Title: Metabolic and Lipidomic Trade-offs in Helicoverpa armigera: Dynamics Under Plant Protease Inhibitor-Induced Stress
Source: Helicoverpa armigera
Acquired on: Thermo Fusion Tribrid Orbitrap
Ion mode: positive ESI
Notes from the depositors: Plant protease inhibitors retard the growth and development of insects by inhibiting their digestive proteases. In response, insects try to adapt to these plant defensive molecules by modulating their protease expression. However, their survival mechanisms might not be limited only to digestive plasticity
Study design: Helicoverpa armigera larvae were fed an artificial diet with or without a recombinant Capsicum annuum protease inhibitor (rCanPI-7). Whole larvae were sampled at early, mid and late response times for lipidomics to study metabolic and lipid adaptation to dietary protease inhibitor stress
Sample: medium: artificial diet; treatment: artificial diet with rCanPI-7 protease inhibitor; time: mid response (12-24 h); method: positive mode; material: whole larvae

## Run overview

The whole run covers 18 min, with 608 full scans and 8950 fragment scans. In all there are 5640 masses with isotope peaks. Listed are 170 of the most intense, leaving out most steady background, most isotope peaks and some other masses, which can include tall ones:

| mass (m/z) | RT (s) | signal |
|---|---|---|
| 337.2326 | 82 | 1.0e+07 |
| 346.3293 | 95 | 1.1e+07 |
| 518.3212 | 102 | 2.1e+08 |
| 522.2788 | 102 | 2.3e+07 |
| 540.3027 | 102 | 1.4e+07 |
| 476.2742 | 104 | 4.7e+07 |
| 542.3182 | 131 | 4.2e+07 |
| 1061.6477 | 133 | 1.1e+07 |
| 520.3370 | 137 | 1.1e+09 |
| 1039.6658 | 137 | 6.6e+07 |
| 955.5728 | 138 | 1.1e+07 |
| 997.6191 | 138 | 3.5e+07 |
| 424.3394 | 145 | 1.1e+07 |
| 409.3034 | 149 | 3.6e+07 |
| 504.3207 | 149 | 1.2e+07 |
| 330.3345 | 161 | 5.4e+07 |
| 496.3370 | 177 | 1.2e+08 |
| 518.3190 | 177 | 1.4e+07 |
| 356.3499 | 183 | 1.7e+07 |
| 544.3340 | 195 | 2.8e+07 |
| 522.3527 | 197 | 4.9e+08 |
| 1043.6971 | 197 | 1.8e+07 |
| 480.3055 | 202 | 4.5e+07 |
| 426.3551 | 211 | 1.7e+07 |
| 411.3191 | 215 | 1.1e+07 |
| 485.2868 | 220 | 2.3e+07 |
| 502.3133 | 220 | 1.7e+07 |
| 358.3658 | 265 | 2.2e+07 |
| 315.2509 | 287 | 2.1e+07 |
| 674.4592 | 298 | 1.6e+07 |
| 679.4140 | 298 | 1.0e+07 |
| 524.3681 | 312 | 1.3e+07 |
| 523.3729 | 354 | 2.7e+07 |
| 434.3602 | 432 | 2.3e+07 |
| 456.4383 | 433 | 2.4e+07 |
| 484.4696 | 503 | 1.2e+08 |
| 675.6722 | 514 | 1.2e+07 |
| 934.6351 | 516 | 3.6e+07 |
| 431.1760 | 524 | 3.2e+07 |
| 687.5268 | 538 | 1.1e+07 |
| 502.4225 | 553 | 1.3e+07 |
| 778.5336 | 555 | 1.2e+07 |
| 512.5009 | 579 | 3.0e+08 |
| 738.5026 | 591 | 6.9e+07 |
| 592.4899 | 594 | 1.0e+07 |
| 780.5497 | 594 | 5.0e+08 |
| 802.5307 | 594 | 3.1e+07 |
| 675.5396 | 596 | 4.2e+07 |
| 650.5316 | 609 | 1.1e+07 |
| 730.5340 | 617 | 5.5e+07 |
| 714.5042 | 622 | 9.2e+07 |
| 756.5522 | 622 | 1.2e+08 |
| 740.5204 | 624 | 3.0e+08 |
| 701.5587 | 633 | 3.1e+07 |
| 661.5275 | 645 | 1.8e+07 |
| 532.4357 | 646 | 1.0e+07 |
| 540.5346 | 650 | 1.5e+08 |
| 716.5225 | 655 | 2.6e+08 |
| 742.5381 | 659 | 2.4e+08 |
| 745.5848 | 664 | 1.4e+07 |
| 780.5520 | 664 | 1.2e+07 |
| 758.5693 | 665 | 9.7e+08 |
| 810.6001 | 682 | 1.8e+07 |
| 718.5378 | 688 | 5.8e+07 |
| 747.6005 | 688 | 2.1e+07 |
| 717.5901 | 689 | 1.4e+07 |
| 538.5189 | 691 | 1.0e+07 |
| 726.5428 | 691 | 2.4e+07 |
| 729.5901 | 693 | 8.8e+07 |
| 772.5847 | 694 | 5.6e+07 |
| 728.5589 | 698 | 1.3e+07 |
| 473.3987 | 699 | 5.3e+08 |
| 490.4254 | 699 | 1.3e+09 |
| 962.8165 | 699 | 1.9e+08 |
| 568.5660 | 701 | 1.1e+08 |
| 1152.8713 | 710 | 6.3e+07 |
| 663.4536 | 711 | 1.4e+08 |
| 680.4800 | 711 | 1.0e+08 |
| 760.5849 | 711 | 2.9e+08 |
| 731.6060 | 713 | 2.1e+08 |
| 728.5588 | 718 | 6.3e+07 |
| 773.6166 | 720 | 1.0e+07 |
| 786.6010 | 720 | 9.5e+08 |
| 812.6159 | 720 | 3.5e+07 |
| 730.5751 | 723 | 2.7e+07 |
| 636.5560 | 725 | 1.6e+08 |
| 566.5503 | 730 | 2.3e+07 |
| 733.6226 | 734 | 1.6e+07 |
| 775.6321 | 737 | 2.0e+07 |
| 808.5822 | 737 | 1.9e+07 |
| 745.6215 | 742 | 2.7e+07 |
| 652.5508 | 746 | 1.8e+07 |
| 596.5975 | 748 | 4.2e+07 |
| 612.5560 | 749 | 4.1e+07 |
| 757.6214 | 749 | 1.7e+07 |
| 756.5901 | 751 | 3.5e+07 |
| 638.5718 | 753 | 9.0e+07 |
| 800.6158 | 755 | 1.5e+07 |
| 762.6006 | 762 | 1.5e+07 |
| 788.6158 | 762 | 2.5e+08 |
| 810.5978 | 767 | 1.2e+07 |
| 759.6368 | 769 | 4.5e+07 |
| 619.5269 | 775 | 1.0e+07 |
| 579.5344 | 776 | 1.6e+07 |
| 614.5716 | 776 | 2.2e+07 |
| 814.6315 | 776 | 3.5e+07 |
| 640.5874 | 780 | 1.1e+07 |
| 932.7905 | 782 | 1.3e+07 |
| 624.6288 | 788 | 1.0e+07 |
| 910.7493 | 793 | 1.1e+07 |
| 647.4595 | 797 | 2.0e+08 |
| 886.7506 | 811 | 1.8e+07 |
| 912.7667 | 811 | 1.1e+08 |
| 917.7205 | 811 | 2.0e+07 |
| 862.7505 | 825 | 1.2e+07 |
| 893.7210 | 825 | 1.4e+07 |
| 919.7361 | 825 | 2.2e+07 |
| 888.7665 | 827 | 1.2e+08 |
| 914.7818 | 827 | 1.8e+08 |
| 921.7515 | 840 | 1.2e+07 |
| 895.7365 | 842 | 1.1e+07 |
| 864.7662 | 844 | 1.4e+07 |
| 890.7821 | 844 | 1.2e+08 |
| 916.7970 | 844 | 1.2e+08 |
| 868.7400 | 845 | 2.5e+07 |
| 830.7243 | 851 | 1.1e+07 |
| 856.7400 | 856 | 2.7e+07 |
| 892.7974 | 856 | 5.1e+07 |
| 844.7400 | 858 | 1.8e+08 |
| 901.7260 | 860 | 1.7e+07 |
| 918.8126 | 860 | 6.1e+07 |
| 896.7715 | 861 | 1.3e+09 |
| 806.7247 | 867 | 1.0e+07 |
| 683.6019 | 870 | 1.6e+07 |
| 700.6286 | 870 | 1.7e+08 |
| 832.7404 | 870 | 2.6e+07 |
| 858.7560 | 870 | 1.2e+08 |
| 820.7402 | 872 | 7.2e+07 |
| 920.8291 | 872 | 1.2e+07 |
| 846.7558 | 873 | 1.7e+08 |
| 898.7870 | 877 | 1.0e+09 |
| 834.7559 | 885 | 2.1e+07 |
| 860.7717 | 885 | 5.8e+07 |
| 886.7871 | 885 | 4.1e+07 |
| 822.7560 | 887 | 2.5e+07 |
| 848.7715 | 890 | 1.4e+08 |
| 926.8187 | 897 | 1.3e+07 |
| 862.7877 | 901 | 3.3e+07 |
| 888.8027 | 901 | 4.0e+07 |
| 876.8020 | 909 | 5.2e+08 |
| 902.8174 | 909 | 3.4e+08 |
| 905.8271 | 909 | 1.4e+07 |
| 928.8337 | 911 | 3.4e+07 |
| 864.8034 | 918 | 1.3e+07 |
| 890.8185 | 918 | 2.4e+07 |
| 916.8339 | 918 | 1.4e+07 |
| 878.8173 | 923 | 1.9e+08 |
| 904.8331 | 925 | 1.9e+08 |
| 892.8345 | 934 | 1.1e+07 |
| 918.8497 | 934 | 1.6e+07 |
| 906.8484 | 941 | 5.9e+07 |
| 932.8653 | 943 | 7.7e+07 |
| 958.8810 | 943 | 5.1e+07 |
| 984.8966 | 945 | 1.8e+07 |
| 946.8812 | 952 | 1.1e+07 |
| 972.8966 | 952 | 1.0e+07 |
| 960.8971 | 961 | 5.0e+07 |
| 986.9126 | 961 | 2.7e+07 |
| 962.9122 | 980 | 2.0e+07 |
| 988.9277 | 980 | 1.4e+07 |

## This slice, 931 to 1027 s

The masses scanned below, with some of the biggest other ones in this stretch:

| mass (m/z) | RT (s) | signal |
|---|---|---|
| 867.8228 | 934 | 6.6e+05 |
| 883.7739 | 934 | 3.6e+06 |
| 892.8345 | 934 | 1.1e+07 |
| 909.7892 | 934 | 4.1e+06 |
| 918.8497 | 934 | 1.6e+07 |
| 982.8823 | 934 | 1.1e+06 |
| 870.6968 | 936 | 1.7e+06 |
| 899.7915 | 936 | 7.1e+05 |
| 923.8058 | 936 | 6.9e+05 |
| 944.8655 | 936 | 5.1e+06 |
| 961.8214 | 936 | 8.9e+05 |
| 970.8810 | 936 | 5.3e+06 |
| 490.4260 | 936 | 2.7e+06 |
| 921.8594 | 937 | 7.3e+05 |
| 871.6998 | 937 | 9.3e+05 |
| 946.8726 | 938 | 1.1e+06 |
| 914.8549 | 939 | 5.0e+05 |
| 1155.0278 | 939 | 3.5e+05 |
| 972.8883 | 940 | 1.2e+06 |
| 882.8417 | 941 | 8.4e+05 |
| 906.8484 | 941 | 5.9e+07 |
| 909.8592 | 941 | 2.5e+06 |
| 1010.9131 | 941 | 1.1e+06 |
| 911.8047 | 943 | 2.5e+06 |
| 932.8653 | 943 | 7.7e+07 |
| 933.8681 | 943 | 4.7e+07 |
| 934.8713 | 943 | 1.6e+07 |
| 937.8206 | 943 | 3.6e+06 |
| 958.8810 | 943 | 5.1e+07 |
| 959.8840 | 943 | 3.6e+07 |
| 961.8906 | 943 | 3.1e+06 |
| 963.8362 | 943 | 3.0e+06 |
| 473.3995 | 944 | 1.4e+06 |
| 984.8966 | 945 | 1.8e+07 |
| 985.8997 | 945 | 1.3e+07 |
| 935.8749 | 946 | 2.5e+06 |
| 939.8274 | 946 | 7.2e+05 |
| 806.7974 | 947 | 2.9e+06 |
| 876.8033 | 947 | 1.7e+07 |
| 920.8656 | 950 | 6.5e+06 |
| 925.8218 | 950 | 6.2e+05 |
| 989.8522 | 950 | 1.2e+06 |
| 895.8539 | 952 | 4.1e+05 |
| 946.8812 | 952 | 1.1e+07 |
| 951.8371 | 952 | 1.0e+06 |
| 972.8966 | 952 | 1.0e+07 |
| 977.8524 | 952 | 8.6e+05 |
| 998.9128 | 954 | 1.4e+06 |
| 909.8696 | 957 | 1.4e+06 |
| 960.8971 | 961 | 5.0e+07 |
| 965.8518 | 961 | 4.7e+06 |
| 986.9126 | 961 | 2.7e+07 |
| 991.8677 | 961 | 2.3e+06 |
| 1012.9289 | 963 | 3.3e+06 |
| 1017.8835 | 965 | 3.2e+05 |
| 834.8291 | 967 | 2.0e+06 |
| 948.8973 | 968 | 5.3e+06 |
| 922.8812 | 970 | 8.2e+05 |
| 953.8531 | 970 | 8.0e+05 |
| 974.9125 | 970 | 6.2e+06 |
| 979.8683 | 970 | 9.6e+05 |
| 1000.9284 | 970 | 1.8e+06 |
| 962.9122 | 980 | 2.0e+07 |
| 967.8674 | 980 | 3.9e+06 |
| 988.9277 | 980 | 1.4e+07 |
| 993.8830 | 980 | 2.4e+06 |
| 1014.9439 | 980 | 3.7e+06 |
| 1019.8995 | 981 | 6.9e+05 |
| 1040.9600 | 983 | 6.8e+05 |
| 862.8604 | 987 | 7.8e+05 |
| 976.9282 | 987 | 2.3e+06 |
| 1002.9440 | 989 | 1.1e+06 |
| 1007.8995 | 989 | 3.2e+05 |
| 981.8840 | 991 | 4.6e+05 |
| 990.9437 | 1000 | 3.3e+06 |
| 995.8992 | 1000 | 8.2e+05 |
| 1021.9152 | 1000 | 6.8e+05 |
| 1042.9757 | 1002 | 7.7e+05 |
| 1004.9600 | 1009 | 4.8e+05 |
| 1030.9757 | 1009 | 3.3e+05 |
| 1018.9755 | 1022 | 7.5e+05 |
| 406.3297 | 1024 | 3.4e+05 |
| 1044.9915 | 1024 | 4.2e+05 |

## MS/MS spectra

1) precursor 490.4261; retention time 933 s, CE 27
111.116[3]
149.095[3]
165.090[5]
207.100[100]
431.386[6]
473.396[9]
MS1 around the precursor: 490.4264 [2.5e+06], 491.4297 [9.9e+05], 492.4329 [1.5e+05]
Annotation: [M+NH4]+ of C31H52O3: alpha-TOCHOPHERYL ACETATE, CC(=O)Oc1c(C)c(C)c2c(c1C)CCC(C)(CCCC(C)CCCC(C)CCCC(C)C)O2, or an isomer much like it. Confidence 1.00. Likely class: Prenol lipids.
Assigned peaks:
  165.090 C10H13O2+
  207.100 C12H15O3+
  431.386 C29H51O2+ (C2H5NO lost)
  473.396 C31H53O3+ (NH3 lost)
Ranked candidates for C31H52O3 [M+NH4]+:
  0.39 alpha-TOCHOPHERYL ACETATE, CC(=O)Oc1c(C)c(C)c2c(c1C)CCC(C)(CCCC(C)CCCC(C)CCCC(C)C)O2
  0.05 CCCCCCCCCCCCCCCCC1(C)CCc2c(C)c(OC(C)=O)c(C)c(C)c2O1
  0.04 CC(=O)Oc1c(C)c(C)c2c(c1C)CCC(C)(CCCCC(C)CCCC(C)CCC(C)C)O2
  0.03 CCC(C)CCCC(C)CCCC(C)CCC1(C)CCc2c(C)c(OC(C)=O)c(C)c(C)c2O1
  0.03 CCC(CCCC(C)CCCC(C)C)CCC1(C)CCc2c(C)c(OC(C)=O)c(C)c(C)c2O1
  0.46 not listed

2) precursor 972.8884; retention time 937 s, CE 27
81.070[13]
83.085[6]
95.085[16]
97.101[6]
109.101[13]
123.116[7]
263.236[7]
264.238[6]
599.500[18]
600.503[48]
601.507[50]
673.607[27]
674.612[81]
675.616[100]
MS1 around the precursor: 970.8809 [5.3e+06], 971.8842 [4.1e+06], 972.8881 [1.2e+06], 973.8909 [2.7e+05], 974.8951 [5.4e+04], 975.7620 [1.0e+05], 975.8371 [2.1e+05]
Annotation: Composition C62H118NO6+; not identified further. Confidence 0.92. Likely class: Glycerolipids. This scan alone may not settle the call.
Assigned peaks:
  81.070 C6H9+
  83.085 C6H11+
  95.085 C7H11+
  97.101 C7H13+
  109.101 C8H13+
  123.116 C9H15+
  263.236 C18H31O+
  673.607 C44H81O4+
  674.612 C43H80NO4+

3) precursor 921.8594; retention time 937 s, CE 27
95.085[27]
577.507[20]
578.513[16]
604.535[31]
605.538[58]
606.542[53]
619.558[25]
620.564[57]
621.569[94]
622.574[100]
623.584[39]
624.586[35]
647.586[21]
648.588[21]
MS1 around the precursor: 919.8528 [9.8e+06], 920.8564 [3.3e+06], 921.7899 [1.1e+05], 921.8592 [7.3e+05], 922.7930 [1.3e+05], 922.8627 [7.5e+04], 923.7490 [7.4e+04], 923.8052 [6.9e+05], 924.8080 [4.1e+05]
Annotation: Composition C57H113N2O6+; not identified further. This ion alone may not settle the call. Confidence 0.97.
Assigned peaks:
  95.085 C7H11+
  577.507 C32H69N2O6+
  578.513 C36H68NO4+
  605.538 C34H73N2O6+
  606.542 C38H72NO4+
  620.564 C39H74NO4+
  622.574 C39H76NO4+
  624.586 C39H78NO4+
  647.586 C37H79N2O6+
  648.588 C41H78NO4+

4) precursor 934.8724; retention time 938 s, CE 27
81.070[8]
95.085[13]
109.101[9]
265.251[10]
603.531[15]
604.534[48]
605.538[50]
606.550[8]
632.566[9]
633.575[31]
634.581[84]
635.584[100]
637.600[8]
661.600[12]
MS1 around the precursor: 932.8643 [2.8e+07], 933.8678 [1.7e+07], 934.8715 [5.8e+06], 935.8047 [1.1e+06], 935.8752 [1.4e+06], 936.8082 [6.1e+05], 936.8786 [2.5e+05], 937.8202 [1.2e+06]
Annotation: Tentative composition C59H114NO6+. The selected precursor is its M+2 isotope peak. Confidence 0.83.

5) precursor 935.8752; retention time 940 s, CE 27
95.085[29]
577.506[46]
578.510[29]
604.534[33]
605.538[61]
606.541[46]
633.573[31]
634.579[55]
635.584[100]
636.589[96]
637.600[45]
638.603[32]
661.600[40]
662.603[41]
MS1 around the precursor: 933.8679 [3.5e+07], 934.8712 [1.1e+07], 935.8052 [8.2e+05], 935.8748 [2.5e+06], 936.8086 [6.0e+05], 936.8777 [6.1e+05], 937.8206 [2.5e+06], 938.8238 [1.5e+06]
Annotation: Composition C58H115N2O6+; not identified further. This ion alone may not settle the call. Confidence 0.98.
Assigned peaks:
  95.085 C7H11+
  577.506 C32H69N2O6+
  578.510 C36H68NO4+
  605.538 C34H73N2O6+
  606.541 C38H72NO4+
  634.579 C40H76NO4+
  636.589 C40H78NO4+
  638.603 C40H80NO4+
  661.600 C38H81N2O6+
  662.603 C42H80NO4+

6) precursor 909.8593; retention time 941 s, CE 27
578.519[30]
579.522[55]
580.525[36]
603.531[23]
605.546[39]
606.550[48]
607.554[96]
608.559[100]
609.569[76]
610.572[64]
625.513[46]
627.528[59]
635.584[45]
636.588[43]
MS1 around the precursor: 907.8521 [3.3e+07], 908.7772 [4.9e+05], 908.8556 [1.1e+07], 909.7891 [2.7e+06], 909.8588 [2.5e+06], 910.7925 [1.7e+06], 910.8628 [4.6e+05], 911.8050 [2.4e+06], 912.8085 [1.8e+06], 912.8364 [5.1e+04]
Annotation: Composition C56H113N2O6+; not identified further. This ion alone may not settle the call. Confidence 0.98.
Assigned peaks:
  580.525 C36H70NO4+
  603.531 C34H71N2O6+
  605.546 C34H73N2O6+
  608.559 C38H74NO4+
  610.572 C38H76NO4+
  627.528 C36H71N2O6+
  636.588 C40H78NO4+

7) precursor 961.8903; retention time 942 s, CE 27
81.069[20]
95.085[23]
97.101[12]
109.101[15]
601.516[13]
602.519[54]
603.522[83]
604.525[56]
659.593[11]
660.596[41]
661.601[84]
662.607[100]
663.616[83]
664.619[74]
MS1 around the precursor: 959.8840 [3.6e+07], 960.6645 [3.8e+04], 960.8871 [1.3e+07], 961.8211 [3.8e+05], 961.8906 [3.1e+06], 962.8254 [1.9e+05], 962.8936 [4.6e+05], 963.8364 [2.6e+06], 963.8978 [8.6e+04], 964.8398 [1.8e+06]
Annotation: Composition C60H117N2O6+; not identified further. This ion alone may not settle the call. Confidence 0.97.
Assigned peaks:
  81.069 C6H9+
  95.085 C7H11+
  97.101 C7H13+
  109.101 C8H13+
  601.516 C34H69N2O6+
  603.522 C34H71N2O6+
  604.525 C38H70NO4+
  661.601 C38H81N2O6+
  662.607 C42H80NO4+
  664.619 C42H82NO4+

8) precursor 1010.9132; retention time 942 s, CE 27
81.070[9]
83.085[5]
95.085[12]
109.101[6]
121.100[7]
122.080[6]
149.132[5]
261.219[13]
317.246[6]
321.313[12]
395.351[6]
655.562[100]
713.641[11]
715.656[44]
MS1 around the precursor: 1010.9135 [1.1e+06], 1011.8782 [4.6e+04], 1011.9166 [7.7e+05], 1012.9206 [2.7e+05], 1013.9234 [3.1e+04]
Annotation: Ion C65H120NO6+, likely [M+NH4]+ of C65H116O6; structure open. Confidence 0.98. Likely class: Glycerolipids.
Assigned peaks:
  81.070 C6H9+
  83.085 C6H11+
  95.085 C7H11+
  109.101 C8H13+
  121.100 C9H13+
  149.132 C11H17+
  261.219 C18H29O+
  317.246 C21H33O2+
  321.313 C22H41O+
  395.351 C25H47O3+
  655.562 C43H75O4+
  713.641 C47H85O4+
  715.656 C47H87O4+

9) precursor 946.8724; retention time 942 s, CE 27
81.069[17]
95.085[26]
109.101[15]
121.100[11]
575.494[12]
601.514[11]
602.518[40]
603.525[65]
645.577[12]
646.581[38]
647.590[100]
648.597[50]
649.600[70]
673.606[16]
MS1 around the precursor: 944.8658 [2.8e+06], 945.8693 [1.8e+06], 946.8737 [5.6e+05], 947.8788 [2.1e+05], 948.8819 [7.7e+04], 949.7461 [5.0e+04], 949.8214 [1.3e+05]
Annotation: Composition C60H114NO6+; not identified further. Confidence 0.95. Likely class: Glycerolipids. The selected precursor is its M+2 isotope peak.

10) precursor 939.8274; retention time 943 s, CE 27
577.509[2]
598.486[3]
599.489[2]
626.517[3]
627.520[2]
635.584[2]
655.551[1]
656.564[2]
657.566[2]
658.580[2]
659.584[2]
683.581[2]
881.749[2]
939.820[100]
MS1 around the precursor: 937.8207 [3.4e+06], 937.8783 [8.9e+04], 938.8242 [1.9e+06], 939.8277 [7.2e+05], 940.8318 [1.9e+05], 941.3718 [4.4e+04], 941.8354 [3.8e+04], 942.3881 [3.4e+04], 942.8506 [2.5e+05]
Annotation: Tentative composition C59H110NaO6+. The selected precursor is its M+2 isotope peak.

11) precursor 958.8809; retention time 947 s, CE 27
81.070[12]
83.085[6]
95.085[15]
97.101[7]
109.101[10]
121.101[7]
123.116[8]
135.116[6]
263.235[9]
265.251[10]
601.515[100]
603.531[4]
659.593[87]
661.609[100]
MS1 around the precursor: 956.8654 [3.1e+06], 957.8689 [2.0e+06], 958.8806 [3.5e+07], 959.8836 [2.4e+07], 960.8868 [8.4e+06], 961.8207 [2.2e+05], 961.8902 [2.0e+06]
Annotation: Ion C61H116NO6+, likely [M+NH4]+ of C61H112O6; structure open. Confidence 1.00. Likely class: Glycerolipids.
Assigned peaks:
  81.070 C6H9+
  83.085 C6H11+
  95.085 C7H11+
  97.101 C7H13+
  109.101 C8H13+
  121.101 C9H13+
  123.116 C9H15+
  135.116 C10H15+
  263.235 C18H31O+
  265.251 C18H33O+
  601.515 C39H69O4+
  603.531 C39H71O4+
  659.593 C43H79O4+
  661.609 C43H81O4+

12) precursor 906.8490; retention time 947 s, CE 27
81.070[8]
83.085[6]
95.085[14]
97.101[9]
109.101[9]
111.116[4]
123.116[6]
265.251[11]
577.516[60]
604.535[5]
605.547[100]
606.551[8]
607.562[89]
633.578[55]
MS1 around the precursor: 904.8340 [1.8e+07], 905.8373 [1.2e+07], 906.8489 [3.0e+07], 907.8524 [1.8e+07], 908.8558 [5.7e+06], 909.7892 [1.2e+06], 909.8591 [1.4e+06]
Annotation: Tentative composition C57H112NO6+.
Assigned peaks:
  81.070 C6H9+
  83.085 C6H11+
  95.085 C7H11+
  97.101 C7H13+
  109.101 C8H13+
  111.116 C8H15+
  123.116 C9H15+
  265.251 C18H33O+
  577.516 C37H69O4+
  605.547 C39H73O4+
  607.562 C39H75O4+
  633.578 C41H77O4+

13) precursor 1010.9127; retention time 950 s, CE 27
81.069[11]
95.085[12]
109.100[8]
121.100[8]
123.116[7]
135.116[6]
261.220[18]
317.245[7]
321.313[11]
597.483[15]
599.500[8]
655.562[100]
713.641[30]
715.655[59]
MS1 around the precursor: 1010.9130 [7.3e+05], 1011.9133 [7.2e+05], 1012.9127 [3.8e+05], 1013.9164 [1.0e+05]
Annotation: Ion C65H120NO6+, likely [M+NH4]+ of C65H116O6; structure open. Confidence 0.98. Likely class: Glycerolipids.
Assigned peaks:
  81.069 C6H9+
  95.085 C7H11+
  109.100 C8H13+
  121.100 C9H13+
  123.116 C9H15+
  135.116 C10H15+
  261.220 C18H29O+
  317.245 C21H33O2+
  321.313 C22H41O+
  597.483 C39H65O4+
  599.500 C39H67O4+
  655.562 C43H75O4+
  713.641 C47H85O4+
  715.655 C47H87O4+

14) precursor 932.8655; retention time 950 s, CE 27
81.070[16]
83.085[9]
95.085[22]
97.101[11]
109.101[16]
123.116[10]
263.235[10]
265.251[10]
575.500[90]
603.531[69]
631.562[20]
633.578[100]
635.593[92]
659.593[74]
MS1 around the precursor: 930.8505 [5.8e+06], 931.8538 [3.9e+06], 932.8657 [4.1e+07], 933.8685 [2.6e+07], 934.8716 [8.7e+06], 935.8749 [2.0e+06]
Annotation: Ion C59H114NO6+, likely [M+NH4]+ of C59H110O6; structure open. Confidence 1.00. Likely class: Glycerolipids.
Assigned peaks:
  81.070 C6H9+
  83.085 C6H11+
  95.085 C7H11+
  97.101 C7H13+
  109.101 C8H13+
  123.116 C9H15+
  263.235 C18H31O+
  265.251 C18H33O+
  575.500 C37H67O4+
  603.531 C39H71O4+
  631.562 C41H75O4+
  633.578 C41H77O4+
  635.593 C41H79O4+
  659.593 C43H79O4+

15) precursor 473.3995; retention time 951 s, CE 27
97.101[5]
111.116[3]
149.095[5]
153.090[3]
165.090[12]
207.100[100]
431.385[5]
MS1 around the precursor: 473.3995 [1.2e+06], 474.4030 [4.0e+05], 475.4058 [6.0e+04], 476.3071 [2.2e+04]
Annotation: Likely alpha-TOCHOPHERYL ACETATE, CC(=O)Oc1c(C)c(C)c2c(c1C)CCC(C)(CCCC(C)CCCC(C)CCCC(C)C)O2 or a close isomer (C31H52O3, [M+H]+). Confidence 0.70. Likely class: Prenol lipids.
Assigned peaks:
  97.101 C7H13+
  149.095 C10H13O+
  165.090 C10H13O2+
  207.100 C12H15O3+
  431.385 C29H51O2+ (C2H2O lost)

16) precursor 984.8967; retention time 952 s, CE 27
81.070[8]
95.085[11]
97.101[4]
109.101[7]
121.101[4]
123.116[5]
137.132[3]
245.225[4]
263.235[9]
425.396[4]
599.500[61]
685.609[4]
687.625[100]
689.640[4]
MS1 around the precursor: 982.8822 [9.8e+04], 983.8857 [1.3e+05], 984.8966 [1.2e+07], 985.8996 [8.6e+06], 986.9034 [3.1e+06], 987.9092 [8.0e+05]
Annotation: Ion C63H118NO6+, likely [M+NH4]+ of C63H114O6; structure open. Confidence 1.00. Likely class: Glycerolipids.
Assigned peaks:
  81.070 C6H9+
  95.085 C7H11+
  109.101 C8H13+
  123.116 C9H15+
  263.235 C18H31O+
  425.396 C27H53O3+
  599.500 C39H67O4+
  685.609 C45H81O4+
  687.625 C45H83O4+
  689.640 C45H85O4+

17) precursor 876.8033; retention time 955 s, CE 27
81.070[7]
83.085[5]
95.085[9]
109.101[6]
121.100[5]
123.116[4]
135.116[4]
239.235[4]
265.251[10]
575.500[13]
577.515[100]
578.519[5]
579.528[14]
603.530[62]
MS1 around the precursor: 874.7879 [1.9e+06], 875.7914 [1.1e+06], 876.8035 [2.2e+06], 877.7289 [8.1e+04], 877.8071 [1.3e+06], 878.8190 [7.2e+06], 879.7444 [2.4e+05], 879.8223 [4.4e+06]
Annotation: Ion C55H106NO6+, likely [M+NH4]+ of C55H102O6; structure open. Confidence 0.97. Likely class: Glycerolipids.
Assigned peaks:
  81.070 C6H9+
  83.085 C6H11+
  95.085 C7H11+
  109.101 C8H13+
  121.100 C9H13+
  123.116 C9H15+
  135.116 C10H15+
  239.235 C16H31O+
  265.251 C18H33O+
  575.500 C37H67O4+
  577.515 C37H69O4+
  579.528 C37H71O4+
  603.530 C39H71O4+

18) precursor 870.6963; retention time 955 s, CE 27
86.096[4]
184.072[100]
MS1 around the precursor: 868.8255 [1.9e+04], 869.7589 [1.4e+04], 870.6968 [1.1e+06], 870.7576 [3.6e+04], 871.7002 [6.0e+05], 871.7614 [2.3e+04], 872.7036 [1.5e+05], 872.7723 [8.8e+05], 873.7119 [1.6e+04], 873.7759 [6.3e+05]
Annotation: Ion C50H97NO8P+, likely [M+H]+ of C50H96NO8P; structure open. Confidence 0.98. Likely class: Glycerophospholipids.
Assigned peaks:
  184.072 C5H15NO4P+

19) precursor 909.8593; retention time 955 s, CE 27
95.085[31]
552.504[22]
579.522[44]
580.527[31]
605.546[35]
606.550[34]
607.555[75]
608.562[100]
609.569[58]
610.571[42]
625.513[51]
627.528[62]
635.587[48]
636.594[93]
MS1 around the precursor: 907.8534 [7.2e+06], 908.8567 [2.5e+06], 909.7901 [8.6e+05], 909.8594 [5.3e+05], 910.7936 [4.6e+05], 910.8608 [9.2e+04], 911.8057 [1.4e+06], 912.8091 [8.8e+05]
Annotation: Composition C56H113N2O6+; not identified further. This ion alone may not settle the call. Confidence 0.98.
Assigned peaks:
  95.085 C7H11+
  580.527 C36H70NO4+
  605.546 C34H73N2O6+
  608.562 C38H74NO4+
  610.571 C38H76NO4+
  627.528 C36H71N2O6+
  635.587 C41H79O4+
  636.594 C40H78NO4+

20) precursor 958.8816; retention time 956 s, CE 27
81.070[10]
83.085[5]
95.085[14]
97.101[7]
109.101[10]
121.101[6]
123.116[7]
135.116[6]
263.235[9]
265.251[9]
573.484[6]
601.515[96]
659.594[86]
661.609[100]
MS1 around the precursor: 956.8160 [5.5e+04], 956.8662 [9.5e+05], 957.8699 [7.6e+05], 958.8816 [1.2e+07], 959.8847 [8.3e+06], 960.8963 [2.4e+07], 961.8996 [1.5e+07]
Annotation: Ion C61H116NO6+, likely [M+NH4]+ of C61H112O6; structure open. Confidence 1.00. Likely class: Glycerolipids.
Assigned peaks:
  81.070 C6H9+
  83.085 C6H11+
  95.085 C7H11+
  97.101 C7H13+
  109.101 C8H13+
  121.101 C9H13+
  123.116 C9H15+
  135.116 C10H15+
  263.235 C18H31O+
  265.251 C18H33O+
  573.484 C37H65O4+
  601.515 C39H69O4+
  659.594 C43H79O4+
  661.609 C43H81O4+

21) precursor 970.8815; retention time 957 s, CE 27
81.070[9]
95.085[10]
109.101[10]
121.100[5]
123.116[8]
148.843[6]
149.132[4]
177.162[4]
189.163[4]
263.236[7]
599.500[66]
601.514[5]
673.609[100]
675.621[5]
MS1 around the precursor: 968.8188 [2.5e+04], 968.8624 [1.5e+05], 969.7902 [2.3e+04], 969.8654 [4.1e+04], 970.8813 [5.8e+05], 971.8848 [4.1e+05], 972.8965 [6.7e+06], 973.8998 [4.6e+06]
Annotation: Ion C62H116NO6+, likely [M+NH4]+ of C62H112O6; structure open. Confidence 0.97. Likely class: Glycerolipids.
Assigned peaks:
  81.070 C6H9+
  95.085 C7H11+
  109.101 C8H13+
  121.100 C9H13+
  123.116 C9H15+
  149.132 C11H17+
  177.162 C13H21+
  189.163 C14H21+
  263.236 C18H31O+
  599.500 C39H67O4+
  601.514 C39H69O4+
  673.609 C44H81O4+
  675.621 C44H83O4+

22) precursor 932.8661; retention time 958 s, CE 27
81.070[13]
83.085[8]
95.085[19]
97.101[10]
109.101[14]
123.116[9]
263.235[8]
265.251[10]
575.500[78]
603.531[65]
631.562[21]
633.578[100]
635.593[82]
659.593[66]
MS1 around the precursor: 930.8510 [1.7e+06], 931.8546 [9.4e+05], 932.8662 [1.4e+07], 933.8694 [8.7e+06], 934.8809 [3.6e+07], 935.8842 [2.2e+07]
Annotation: Ion C59H114NO6+, likely [M+NH4]+ of C59H110O6; structure open. Confidence 1.00. Likely class: Glycerolipids.
Assigned peaks:
  81.070 C6H9+
  83.085 C6H11+
  95.085 C7H11+
  97.101 C7H13+
  109.101 C8H13+
  123.116 C9H15+
  263.235 C18H31O+
  265.251 C18H33O+
  575.500 C37H67O4+
  603.531 C39H71O4+
  631.562 C41H75O4+
  633.578 C41H77O4+
  635.593 C41H79O4+
  659.593 C43H79O4+

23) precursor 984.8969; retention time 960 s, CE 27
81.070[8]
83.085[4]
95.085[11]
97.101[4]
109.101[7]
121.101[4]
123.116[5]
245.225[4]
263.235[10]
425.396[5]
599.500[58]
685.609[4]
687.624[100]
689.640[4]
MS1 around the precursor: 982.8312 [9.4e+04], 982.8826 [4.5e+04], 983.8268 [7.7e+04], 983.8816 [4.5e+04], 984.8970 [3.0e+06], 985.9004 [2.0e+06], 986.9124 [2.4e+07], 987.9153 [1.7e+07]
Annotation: Ion C63H118NO6+, likely [M+NH4]+ of C63H114O6; structure open. Confidence 1.00. Likely class: Glycerolipids.
Assigned peaks:
  81.070 C6H9+
  95.085 C7H11+
  109.101 C8H13+
  121.101 C9H13+
  123.116 C9H15+
  245.225 C18H29+
  263.235 C18H31O+
  425.396 C27H53O3+
  599.500 C39H67O4+
  685.609 C45H81O4+
  687.624 C45H83O4+
  689.640 C45H85O4+

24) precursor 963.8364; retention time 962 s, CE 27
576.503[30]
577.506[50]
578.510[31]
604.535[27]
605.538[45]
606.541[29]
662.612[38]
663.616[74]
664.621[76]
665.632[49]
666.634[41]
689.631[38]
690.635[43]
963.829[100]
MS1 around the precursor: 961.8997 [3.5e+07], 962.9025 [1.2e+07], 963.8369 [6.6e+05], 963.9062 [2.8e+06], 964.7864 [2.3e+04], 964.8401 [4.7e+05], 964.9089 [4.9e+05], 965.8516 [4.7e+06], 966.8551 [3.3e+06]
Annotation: This mass peaks at the same time as that of scan 11, and the two masses fit one molecule, C61H112O6, as [M+NH4]+ there and [M+Na]+ here. That would make the ion C61H112NaO6+.
Assigned peaks:
  605.538 C37H74NaO4+
  663.616 C41H84NaO4+
  689.631 C43H86NaO4+
  963.829 precursor

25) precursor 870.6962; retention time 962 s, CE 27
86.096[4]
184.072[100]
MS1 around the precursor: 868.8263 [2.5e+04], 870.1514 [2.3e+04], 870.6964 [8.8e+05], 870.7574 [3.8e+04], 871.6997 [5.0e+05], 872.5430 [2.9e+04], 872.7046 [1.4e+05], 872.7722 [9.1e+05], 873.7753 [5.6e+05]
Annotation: Ion C50H97NO8P+, likely [M+H]+ of C50H96NO8P; structure open. Confidence 0.98. Likely class: Glycerophospholipids.
Assigned peaks:
  184.072 C5H15NO4P+

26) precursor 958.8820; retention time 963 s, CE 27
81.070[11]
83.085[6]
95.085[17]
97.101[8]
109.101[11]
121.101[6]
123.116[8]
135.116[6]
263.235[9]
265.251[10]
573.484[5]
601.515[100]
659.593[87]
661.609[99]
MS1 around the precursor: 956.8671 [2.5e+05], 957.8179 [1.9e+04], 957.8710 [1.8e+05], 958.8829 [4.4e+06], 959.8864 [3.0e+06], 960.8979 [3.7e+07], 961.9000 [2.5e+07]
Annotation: Ion C61H116NO6+, likely [M+NH4]+ of C61H112O6; structure open. Confidence 1.00. Likely class: Glycerolipids.
Assigned peaks:
  81.070 C6H9+
  83.085 C6H11+
  95.085 C7H11+
  97.101 C7H13+
  109.101 C8H13+
  121.101 C9H13+
  123.116 C9H15+
  135.116 C10H15+
  263.235 C18H31O+
  265.251 C18H33O+
  573.484 C37H65O4+
  601.515 C39H69O4+
  659.593 C43H79O4+
  661.609 C43H81O4+

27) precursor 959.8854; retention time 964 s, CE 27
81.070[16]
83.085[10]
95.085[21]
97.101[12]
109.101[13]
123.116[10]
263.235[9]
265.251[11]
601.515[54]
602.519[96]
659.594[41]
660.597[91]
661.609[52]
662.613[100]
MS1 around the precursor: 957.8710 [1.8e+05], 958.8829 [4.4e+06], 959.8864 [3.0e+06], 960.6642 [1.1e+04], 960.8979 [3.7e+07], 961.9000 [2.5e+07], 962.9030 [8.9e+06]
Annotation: Composition C61H116NO6+; not identified further. Confidence 0.98. Likely class: Glycerolipids. The selected precursor is its M+1 isotope peak.

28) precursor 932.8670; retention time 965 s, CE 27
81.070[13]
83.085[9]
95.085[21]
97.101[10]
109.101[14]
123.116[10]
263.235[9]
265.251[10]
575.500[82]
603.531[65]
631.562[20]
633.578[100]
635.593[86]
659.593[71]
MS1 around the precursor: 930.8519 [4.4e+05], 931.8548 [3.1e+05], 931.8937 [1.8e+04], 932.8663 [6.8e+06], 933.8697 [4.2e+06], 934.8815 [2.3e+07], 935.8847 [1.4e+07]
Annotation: Ion C59H114NO6+, likely [M+NH4]+ of C59H110O6; structure open. Confidence 1.00. Likely class: Glycerolipids.
Assigned peaks:
  81.070 C6H9+
  83.085 C6H11+
  95.085 C7H11+
  97.101 C7H13+
  109.101 C8H13+
  123.116 C9H15+
  263.235 C18H31O+
  265.251 C18H33O+
  575.500 C37H67O4+
  603.531 C39H71O4+
  631.562 C41H75O4+
  633.578 C41H77O4+
  635.593 C41H79O4+
  659.593 C43H79O4+

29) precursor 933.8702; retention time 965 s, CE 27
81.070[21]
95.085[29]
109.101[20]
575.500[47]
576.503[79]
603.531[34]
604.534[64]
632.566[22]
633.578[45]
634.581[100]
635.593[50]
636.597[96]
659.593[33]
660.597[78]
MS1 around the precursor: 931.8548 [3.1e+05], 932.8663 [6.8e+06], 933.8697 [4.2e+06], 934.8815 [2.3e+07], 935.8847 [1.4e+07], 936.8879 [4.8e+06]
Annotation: Composition C59H114NO6+; not identified further. Confidence 0.97. Likely class: Glycerolipids. The selected precursor is its M+1 isotope peak.

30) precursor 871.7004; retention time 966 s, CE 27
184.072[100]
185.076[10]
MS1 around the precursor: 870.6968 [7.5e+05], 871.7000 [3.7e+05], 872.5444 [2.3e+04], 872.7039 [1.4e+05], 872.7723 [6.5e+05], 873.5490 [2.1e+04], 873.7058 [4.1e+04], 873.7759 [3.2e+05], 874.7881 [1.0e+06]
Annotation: [M+H]+ of PC 42:2, C50H96NO8P. The selected precursor is its M+1 isotope peak. Confidence 0.91.

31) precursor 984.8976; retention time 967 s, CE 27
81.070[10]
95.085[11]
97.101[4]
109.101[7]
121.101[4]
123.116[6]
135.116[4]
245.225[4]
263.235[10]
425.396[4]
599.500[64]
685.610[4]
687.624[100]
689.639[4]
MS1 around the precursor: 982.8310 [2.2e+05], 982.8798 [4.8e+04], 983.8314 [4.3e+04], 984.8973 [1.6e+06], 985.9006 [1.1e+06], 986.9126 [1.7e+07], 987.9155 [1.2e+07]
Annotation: Ion C63H118NO6+, likely [M+NH4]+ of C63H114O6; structure open. Confidence 1.00. Likely class: Glycerolipids.
Assigned peaks:
  81.070 C6H9+
  95.085 C7H11+
  109.101 C8H13+
  123.116 C9H15+
  245.225 C18H29+
  263.235 C18H31O+
  599.500 C39H67O4+
  685.610 C45H81O4+
  687.624 C45H83O4+
  689.639 C45H85O4+

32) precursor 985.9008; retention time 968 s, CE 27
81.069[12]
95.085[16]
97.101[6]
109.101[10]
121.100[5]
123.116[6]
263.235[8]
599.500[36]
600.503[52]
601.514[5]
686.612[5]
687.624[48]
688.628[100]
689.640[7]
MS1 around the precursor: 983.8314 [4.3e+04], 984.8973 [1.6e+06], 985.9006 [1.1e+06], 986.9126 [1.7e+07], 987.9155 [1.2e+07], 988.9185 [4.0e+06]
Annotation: Composition C63H118NO6+; not identified further. Confidence 0.97. Likely class: Glycerolipids. The selected precursor is its M+1 isotope peak.

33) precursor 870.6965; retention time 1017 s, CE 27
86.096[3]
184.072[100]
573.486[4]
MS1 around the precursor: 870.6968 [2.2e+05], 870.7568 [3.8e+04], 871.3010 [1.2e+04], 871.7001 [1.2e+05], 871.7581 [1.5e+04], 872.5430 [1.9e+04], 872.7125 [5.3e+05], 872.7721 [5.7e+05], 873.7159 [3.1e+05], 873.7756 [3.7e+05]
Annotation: Ion C50H97NO8P+, likely [M+H]+ of C50H96NO8P; structure open. Confidence 0.97. Likely class: Glycerophospholipids.
Assigned peaks:
  184.072 C5H15NO4P+

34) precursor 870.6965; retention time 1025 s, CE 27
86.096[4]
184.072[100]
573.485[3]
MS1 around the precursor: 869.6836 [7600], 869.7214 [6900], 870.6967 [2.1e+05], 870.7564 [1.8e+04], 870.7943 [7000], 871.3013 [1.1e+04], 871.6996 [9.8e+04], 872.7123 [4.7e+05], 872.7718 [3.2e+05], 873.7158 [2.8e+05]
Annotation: Ion C50H97NO8P+, likely [M+H]+ of C50H96NO8P; structure open. Confidence 0.96. Likely class: Glycerophospholipids.
Assigned peaks:
  86.096 C5H12N+
  184.072 C5H15NO4P+

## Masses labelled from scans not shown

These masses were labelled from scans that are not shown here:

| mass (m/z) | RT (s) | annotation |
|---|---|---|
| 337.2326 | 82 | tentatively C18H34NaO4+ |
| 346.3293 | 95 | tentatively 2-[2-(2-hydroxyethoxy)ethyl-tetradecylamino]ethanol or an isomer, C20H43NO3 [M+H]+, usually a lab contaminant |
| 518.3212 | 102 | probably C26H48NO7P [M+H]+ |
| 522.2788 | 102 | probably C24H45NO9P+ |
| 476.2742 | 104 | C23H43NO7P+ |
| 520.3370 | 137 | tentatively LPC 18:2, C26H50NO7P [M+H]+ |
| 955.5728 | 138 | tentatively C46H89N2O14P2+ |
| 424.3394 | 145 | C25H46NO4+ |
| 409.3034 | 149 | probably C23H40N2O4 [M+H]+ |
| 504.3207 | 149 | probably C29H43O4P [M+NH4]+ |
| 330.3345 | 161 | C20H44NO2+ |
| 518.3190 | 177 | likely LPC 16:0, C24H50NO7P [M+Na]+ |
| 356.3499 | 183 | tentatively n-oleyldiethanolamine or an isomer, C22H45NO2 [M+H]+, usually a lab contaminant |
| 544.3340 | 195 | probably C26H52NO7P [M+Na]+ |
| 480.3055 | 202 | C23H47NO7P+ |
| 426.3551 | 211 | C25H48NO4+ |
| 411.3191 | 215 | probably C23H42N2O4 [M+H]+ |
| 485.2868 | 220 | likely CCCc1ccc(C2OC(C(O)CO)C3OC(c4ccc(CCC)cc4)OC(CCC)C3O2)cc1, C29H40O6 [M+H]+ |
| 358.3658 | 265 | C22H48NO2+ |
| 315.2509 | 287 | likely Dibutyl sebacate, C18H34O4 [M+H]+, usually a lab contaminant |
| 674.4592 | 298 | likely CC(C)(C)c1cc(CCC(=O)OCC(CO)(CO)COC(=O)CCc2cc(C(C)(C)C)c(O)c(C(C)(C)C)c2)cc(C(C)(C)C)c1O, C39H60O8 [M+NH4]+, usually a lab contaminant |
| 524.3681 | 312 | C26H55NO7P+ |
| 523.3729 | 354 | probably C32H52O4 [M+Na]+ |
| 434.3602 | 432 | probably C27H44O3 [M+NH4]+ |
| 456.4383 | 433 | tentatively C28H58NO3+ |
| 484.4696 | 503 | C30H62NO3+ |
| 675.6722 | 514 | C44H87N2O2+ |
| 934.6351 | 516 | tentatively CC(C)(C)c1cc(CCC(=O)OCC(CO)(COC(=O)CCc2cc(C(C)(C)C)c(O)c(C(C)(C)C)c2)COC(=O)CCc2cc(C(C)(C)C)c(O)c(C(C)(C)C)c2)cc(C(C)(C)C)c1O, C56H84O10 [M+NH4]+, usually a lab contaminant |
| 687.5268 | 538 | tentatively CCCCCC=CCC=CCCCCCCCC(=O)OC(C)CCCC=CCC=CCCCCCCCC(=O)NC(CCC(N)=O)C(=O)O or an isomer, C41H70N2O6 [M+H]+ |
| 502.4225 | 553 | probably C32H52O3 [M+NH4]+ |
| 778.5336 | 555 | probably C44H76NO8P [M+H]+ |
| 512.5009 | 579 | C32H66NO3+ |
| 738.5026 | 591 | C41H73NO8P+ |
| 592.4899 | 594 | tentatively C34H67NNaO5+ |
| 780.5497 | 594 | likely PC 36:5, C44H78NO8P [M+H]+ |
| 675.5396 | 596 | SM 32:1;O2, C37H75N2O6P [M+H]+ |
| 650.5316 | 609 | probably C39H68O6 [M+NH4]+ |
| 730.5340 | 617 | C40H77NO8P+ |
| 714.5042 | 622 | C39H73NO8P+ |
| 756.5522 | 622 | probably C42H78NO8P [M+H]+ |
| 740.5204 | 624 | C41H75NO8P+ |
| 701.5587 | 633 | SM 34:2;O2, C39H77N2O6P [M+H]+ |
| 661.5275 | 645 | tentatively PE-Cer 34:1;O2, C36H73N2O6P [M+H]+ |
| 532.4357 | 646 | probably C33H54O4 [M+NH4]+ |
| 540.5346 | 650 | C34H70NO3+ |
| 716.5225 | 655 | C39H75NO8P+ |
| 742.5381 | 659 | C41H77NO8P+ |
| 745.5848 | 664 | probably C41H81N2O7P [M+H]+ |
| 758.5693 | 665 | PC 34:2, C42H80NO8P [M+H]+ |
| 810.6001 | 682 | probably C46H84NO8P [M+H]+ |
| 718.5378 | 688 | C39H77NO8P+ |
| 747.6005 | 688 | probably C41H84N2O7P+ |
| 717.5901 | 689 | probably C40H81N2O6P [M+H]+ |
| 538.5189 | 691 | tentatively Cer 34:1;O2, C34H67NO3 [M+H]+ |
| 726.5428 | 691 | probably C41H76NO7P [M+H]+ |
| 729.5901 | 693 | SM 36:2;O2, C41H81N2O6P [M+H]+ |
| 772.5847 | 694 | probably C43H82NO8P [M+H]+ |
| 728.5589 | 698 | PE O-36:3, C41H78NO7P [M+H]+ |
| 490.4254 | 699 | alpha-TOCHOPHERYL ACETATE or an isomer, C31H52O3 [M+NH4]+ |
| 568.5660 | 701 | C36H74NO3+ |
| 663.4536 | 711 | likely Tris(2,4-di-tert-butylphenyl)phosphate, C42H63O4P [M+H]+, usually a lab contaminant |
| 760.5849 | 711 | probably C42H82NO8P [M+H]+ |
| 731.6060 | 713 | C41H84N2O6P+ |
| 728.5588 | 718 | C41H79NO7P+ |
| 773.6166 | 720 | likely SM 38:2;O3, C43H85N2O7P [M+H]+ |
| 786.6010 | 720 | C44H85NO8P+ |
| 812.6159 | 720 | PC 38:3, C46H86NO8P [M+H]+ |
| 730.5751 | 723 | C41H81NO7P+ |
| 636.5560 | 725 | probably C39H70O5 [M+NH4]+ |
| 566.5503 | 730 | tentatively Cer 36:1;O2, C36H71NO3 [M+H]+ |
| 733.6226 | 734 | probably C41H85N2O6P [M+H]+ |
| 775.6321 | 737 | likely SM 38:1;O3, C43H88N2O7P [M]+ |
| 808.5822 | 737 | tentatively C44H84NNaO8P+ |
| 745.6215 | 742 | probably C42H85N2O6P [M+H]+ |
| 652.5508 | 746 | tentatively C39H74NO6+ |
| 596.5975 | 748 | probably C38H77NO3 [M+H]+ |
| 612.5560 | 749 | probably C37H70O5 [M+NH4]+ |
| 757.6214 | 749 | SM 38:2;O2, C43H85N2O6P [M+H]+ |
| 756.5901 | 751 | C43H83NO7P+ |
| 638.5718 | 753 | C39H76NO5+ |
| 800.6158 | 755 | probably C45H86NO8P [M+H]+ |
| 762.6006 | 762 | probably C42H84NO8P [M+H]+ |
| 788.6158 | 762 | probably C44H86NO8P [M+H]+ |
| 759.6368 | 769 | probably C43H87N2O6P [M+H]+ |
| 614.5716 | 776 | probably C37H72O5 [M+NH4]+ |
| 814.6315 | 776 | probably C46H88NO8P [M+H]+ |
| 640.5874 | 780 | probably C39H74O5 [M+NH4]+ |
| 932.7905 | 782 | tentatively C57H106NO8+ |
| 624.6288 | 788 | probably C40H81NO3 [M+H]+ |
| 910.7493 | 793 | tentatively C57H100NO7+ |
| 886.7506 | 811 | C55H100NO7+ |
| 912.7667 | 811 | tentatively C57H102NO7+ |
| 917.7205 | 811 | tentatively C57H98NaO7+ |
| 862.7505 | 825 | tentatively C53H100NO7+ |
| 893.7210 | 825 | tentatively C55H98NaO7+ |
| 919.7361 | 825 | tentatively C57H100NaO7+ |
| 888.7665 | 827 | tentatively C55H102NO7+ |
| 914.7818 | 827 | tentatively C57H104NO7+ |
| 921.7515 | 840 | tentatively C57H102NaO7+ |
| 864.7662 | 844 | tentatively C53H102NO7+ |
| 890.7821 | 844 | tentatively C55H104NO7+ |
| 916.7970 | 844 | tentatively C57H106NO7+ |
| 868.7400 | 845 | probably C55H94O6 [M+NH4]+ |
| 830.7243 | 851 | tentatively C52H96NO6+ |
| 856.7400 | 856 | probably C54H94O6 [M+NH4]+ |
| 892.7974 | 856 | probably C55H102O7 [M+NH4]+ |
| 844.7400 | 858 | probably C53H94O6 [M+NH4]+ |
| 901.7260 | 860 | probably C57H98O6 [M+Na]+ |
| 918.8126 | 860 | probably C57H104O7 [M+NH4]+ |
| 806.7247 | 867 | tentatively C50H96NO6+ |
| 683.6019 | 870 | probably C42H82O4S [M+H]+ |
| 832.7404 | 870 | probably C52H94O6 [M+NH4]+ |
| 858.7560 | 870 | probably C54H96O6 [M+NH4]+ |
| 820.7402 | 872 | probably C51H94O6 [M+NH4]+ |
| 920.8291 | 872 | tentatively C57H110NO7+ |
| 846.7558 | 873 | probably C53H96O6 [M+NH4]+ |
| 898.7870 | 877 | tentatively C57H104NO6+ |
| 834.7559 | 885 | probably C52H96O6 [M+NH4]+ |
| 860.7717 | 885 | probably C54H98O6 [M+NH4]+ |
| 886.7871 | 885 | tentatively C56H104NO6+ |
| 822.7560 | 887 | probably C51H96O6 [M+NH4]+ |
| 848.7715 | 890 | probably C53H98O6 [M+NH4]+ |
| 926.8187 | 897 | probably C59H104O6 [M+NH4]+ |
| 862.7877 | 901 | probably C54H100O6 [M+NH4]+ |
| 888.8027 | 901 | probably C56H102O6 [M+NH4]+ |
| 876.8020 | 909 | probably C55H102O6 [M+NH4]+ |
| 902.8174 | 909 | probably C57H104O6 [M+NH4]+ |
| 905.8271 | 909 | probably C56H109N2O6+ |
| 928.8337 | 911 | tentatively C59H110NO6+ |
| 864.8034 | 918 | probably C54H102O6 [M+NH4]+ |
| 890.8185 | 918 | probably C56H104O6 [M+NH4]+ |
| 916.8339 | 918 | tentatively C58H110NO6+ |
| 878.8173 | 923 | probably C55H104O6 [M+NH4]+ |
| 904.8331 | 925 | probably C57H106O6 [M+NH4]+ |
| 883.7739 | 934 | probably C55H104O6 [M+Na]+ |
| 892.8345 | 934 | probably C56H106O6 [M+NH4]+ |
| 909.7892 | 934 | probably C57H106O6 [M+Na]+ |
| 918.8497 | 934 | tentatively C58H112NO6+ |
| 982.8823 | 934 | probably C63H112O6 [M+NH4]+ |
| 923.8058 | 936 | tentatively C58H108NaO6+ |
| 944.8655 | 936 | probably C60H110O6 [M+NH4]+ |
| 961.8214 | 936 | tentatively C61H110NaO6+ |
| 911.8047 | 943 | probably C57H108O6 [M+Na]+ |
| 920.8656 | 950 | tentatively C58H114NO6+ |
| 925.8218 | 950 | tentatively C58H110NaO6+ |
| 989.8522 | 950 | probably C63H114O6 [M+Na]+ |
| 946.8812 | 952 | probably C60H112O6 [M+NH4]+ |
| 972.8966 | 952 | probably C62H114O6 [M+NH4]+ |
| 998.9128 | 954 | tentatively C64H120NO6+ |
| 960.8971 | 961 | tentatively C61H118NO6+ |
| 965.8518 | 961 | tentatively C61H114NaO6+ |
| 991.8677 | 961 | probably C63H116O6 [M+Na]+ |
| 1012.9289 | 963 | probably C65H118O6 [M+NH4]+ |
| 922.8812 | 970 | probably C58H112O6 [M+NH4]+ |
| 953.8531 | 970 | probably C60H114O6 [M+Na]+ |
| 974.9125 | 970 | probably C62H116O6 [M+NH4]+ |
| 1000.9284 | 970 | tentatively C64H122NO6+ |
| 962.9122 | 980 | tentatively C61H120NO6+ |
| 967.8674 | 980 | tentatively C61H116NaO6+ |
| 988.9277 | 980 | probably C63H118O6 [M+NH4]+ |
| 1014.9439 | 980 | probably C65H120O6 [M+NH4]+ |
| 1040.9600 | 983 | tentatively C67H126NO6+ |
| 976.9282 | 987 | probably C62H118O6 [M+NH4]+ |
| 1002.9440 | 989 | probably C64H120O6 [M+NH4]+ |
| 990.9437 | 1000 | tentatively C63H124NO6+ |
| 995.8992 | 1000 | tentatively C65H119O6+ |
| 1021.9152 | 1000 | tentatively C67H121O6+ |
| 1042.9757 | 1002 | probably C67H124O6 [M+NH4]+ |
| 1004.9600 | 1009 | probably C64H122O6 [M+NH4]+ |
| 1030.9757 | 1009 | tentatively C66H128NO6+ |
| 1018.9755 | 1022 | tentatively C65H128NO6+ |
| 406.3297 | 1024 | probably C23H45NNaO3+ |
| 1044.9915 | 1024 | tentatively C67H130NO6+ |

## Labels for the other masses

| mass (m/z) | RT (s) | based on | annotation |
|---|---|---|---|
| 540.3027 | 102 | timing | probably [M+Na]+ of the molecule that gives 518.3212 (C26H48NO7P) |
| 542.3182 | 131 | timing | probably [M+Na]+ of the molecule that gives 520.3370 (tentatively LPC 18:2) |
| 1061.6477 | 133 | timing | probably [2M+Na]+ of the molecule that gives 520.3370 (tentatively LPC 18:2) |
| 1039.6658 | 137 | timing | probably [2M+H]+ of the molecule that gives 520.3370 (tentatively LPC 18:2) |
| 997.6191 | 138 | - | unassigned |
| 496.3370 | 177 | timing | probably [M+H]+ of the molecule that gives 518.3190 (likely LPC 16:0) |
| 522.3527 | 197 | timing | probably [M+H]+ of the molecule that gives 544.3340 (C26H52NO7P) |
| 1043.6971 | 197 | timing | probably [2M+H]+ of the molecule that gives 544.3340 (C26H52NO7P) |
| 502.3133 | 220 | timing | probably [M+NH4]+ of the molecule that gives 485.2868 (C29H40O6) |
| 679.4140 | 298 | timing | probably [M+Na]+ of the molecule that gives 674.4592 (C39H60O8), usually a lab contaminant |
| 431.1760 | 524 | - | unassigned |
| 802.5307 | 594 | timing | probably [M+Na]+ of the molecule that gives 780.5497 (likely PC 36:5) |
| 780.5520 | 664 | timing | probably [M+Na]+ of the molecule that gives 758.5693 (PC 34:2) |
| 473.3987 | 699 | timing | probably [M+H]+ of the molecule that gives 490.4254 (alpha-TOCHOPHERYL ACETATE or an isomer) |
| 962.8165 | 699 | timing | probably [2M+NH4]+ of the molecule that gives 490.4254 (alpha-TOCHOPHERYL ACETATE or an isomer) |
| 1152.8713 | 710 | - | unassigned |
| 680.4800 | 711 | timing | probably [M+NH4]+ of the molecule that gives 663.4536 (likely Tris(2,4-di-tert-butylphenyl)phosphate), usually a lab contaminant |
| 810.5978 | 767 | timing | probably [M+Na]+ of the molecule that gives 788.6158 (C44H86NO8P) |
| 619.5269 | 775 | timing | probably [M+Na]+ of the molecule that gives 614.5716 (C37H72O5) |
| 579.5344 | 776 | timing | probably [M+H-H2O]+ of the molecule that gives 614.5716 (C37H72O5) |
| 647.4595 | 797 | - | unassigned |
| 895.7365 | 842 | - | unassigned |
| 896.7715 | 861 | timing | probably [M+NH4]+ of the molecule that gives 901.7260 (C57H98O6) |
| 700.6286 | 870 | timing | probably [M+NH4]+ of the molecule that gives 683.6019 (C42H82O4S) |
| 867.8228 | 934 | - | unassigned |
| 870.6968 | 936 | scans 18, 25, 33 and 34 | probably C50H96NO8P [M+H]+ |
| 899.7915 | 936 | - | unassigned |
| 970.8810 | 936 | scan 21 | probably C62H112O6 [M+NH4]+ |
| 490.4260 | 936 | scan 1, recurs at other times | alpha-TOCHOPHERYL ACETATE or an isomer, C31H52O3 [M+NH4]+ (perhaps background, or a peak's tail) |
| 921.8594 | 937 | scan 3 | probably C57H113N2O6+ |
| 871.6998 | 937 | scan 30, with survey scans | probably an isotope peak of 870.6968 |
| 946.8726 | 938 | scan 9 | perhaps an isotope peak of C60H114NO6+ |
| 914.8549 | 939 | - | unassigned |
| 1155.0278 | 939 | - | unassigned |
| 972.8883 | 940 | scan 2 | probably C62H118NO6+ |
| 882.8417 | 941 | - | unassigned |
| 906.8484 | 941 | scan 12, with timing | probably [M+NH4]+ of the molecule that gives 911.8047 (C57H108O6) |
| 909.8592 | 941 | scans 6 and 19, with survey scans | probably an isotope peak of 906.8484, and not the ion that its scan alone suggests |
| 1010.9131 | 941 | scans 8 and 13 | probably C65H116O6 [M+NH4]+ |
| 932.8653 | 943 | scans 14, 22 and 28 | probably C59H110O6 [M+NH4]+ |
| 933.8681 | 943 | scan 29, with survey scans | probably an isotope peak of 932.8653 |
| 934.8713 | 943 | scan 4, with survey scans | probably an isotope peak of 932.8653 |
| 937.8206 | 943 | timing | probably [M+Na]+ of the molecule that gives 932.8653 (C59H110O6) |
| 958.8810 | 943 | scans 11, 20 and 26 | probably C61H112O6 [M+NH4]+ |
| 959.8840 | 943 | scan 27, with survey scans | probably an isotope peak of 958.8810 |
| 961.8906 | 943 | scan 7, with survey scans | probably an isotope peak of 958.8810, and not the ion that its scan alone suggests |
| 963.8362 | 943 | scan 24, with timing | probably [M+Na]+ of the molecule that gives 958.8810 (C61H112O6) |
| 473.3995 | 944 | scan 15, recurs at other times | likely alpha-TOCHOPHERYL ACETATE or an isomer, C31H52O3 [M+H]+ (perhaps background, or a peak's tail) |
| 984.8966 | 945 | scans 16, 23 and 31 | probably C63H114O6 [M+NH4]+ |
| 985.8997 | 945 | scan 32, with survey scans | probably an isotope peak of 984.8966 |
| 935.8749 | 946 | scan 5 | probably C58H115N2O6+ |
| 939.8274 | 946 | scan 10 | perhaps an isotope peak of C59H110NaO6+ |
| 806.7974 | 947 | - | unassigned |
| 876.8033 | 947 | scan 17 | probably C55H102O6 [M+NH4]+ |
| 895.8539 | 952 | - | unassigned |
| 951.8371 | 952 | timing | probably [M+Na]+ of the molecule that gives 946.8812 (C60H112O6) |
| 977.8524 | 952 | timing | probably [M+Na]+ of the molecule that gives 972.8966 (C62H114O6) |
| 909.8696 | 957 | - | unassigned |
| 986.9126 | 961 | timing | probably [M+NH4]+ of the molecule that gives 991.8677 (C63H116O6) |
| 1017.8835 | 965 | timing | probably [M+Na]+ of the molecule that gives 1012.9289 (C65H118O6) |
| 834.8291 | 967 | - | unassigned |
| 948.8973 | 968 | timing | probably [M+NH4]+ of the molecule that gives 953.8531 (C60H114O6) |
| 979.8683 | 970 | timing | probably [M+Na]+ of the molecule that gives 974.9125 (C62H116O6) |
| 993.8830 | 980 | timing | probably [M+Na]+ of the molecule that gives 988.9277 (C63H118O6) |
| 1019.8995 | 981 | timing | probably [M+Na]+ of the molecule that gives 1014.9439 (C65H120O6) |
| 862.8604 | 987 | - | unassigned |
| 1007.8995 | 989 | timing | probably [M+Na]+ of the molecule that gives 1002.9440 (C64H120O6) |
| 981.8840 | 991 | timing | probably [M+Na]+ of the molecule that gives 976.9282 (C62H118O6) |

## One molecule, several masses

- At 102 s, 2 masses probably come from one molecule, C26H48NO7P: 518.3212 [M+H]+ and 540.3027 [M+Na]+.
- At 137 s, 4 masses probably come from one molecule, tentatively LPC 18:2 (C26H50NO7P): 520.3370 [M+H]+, 542.3182 [M+Na]+, 1039.6658 [2M+H]+ and 1061.6477 [2M+Na]+.
- At 177 s, 2 masses probably come from one molecule, likely LPC 16:0 (C24H50NO7P): 518.3190 [M+Na]+ and 496.3370 [M+H]+.
- At 195 s, 3 masses probably come from one molecule, C26H52NO7P: 544.3340 [M+Na]+, 522.3527 [M+H]+ and 1043.6971 [2M+H]+.
- At 220 s, 2 masses probably come from one molecule, likely CCCc1ccc(C2OC(C(O)CO)C3OC(c4ccc(CCC)cc4)OC(CCC)C3O2)cc1 (C29H40O6): 485.2868 [M+H]+ and 502.3133 [M+NH4]+.
- At 298 s, 2 masses probably come from one molecule, likely CC(C)(C)c1cc(CCC(=O)OCC(CO)(CO)COC(=O)CCc2cc(C(C)(C)C)c(O)c(C(C)(C)C)c2)cc(C(C)(C)C)c1O (C39H60O8), usually a lab contaminant: 674.4592 [M+NH4]+ and 679.4140 [M+Na]+.
- At 594 s, 2 masses probably come from one molecule, likely PC 36:5 (C44H78NO8P): 780.5497 [M+H]+ and 802.5307 [M+Na]+.
- At 665 s, 2 masses probably come from one molecule, PC 34:2 (C42H80NO8P): 758.5693 [M+H]+ and 780.5520 [M+Na]+.
- At 699 s, 3 masses probably come from one molecule, alpha-TOCHOPHERYL ACETATE or an isomer (C31H52O3): 490.4254 [M+NH4]+, 473.3987 [M+H]+ and 962.8165 [2M+NH4]+.
- At 711 s, 2 masses probably come from one molecule, likely Tris(2,4-di-tert-butylphenyl)phosphate (C42H63O4P), usually a lab contaminant: 663.4536 [M+H]+ and 680.4800 [M+NH4]+.
- At 762 s, 2 masses probably come from one molecule, C44H86NO8P: 788.6158 [M+H]+ and 810.5978 [M+Na]+.
- At 776 s, 3 masses probably come from one molecule, C37H72O5: 614.5716 [M+NH4]+, 619.5269 [M+Na]+ and 579.5344 [M+H-H2O]+.
- At 860 s, 2 masses probably come from one molecule, C57H98O6: 901.7260 [M+Na]+ and 896.7715 [M+NH4]+.
- At 870 s, 2 masses probably come from one molecule, C42H82O4S: 683.6019 [M+H]+ and 700.6286 [M+NH4]+.
- At 943 s, 2 masses probably come from one molecule, C59H110O6: 932.8653 [M+NH4]+ and 937.8206 [M+Na]+.
- At 943 s, 2 masses probably come from one molecule, C61H112O6: 958.8810 [M+NH4]+ and 963.8362 [M+Na]+.
- At 943 s, 2 masses probably come from one molecule, C57H108O6: 911.8047 [M+Na]+ and 906.8484 [M+NH4]+.
- At 952 s, 2 masses probably come from one molecule, C60H112O6: 946.8812 [M+NH4]+ and 951.8371 [M+Na]+.
- At 952 s, 2 masses probably come from one molecule, C62H114O6: 972.8966 [M+NH4]+ and 977.8524 [M+Na]+.
- At 961 s, 2 masses probably come from one molecule, C63H116O6: 991.8677 [M+Na]+ and 986.9126 [M+NH4]+.
- At 963 s, 2 masses probably come from one molecule, C65H118O6: 1012.9289 [M+NH4]+ and 1017.8835 [M+Na]+.
- At 970 s, 2 masses probably come from one molecule, C62H116O6: 974.9125 [M+NH4]+ and 979.8683 [M+Na]+.
- At 970 s, 2 masses probably come from one molecule, C60H114O6: 953.8531 [M+Na]+ and 948.8973 [M+NH4]+.
- At 980 s, 2 masses probably come from one molecule, C63H118O6: 988.9277 [M+NH4]+ and 993.8830 [M+Na]+.
- At 980 s, 2 masses probably come from one molecule, C65H120O6: 1014.9439 [M+NH4]+ and 1019.8995 [M+Na]+.
- At 987 s, 2 masses probably come from one molecule, C62H118O6: 976.9282 [M+NH4]+ and 981.8840 [M+Na]+.
- At 989 s, 2 masses probably come from one molecule, C64H120O6: 1002.9440 [M+NH4]+ and 1007.8995 [M+Na]+.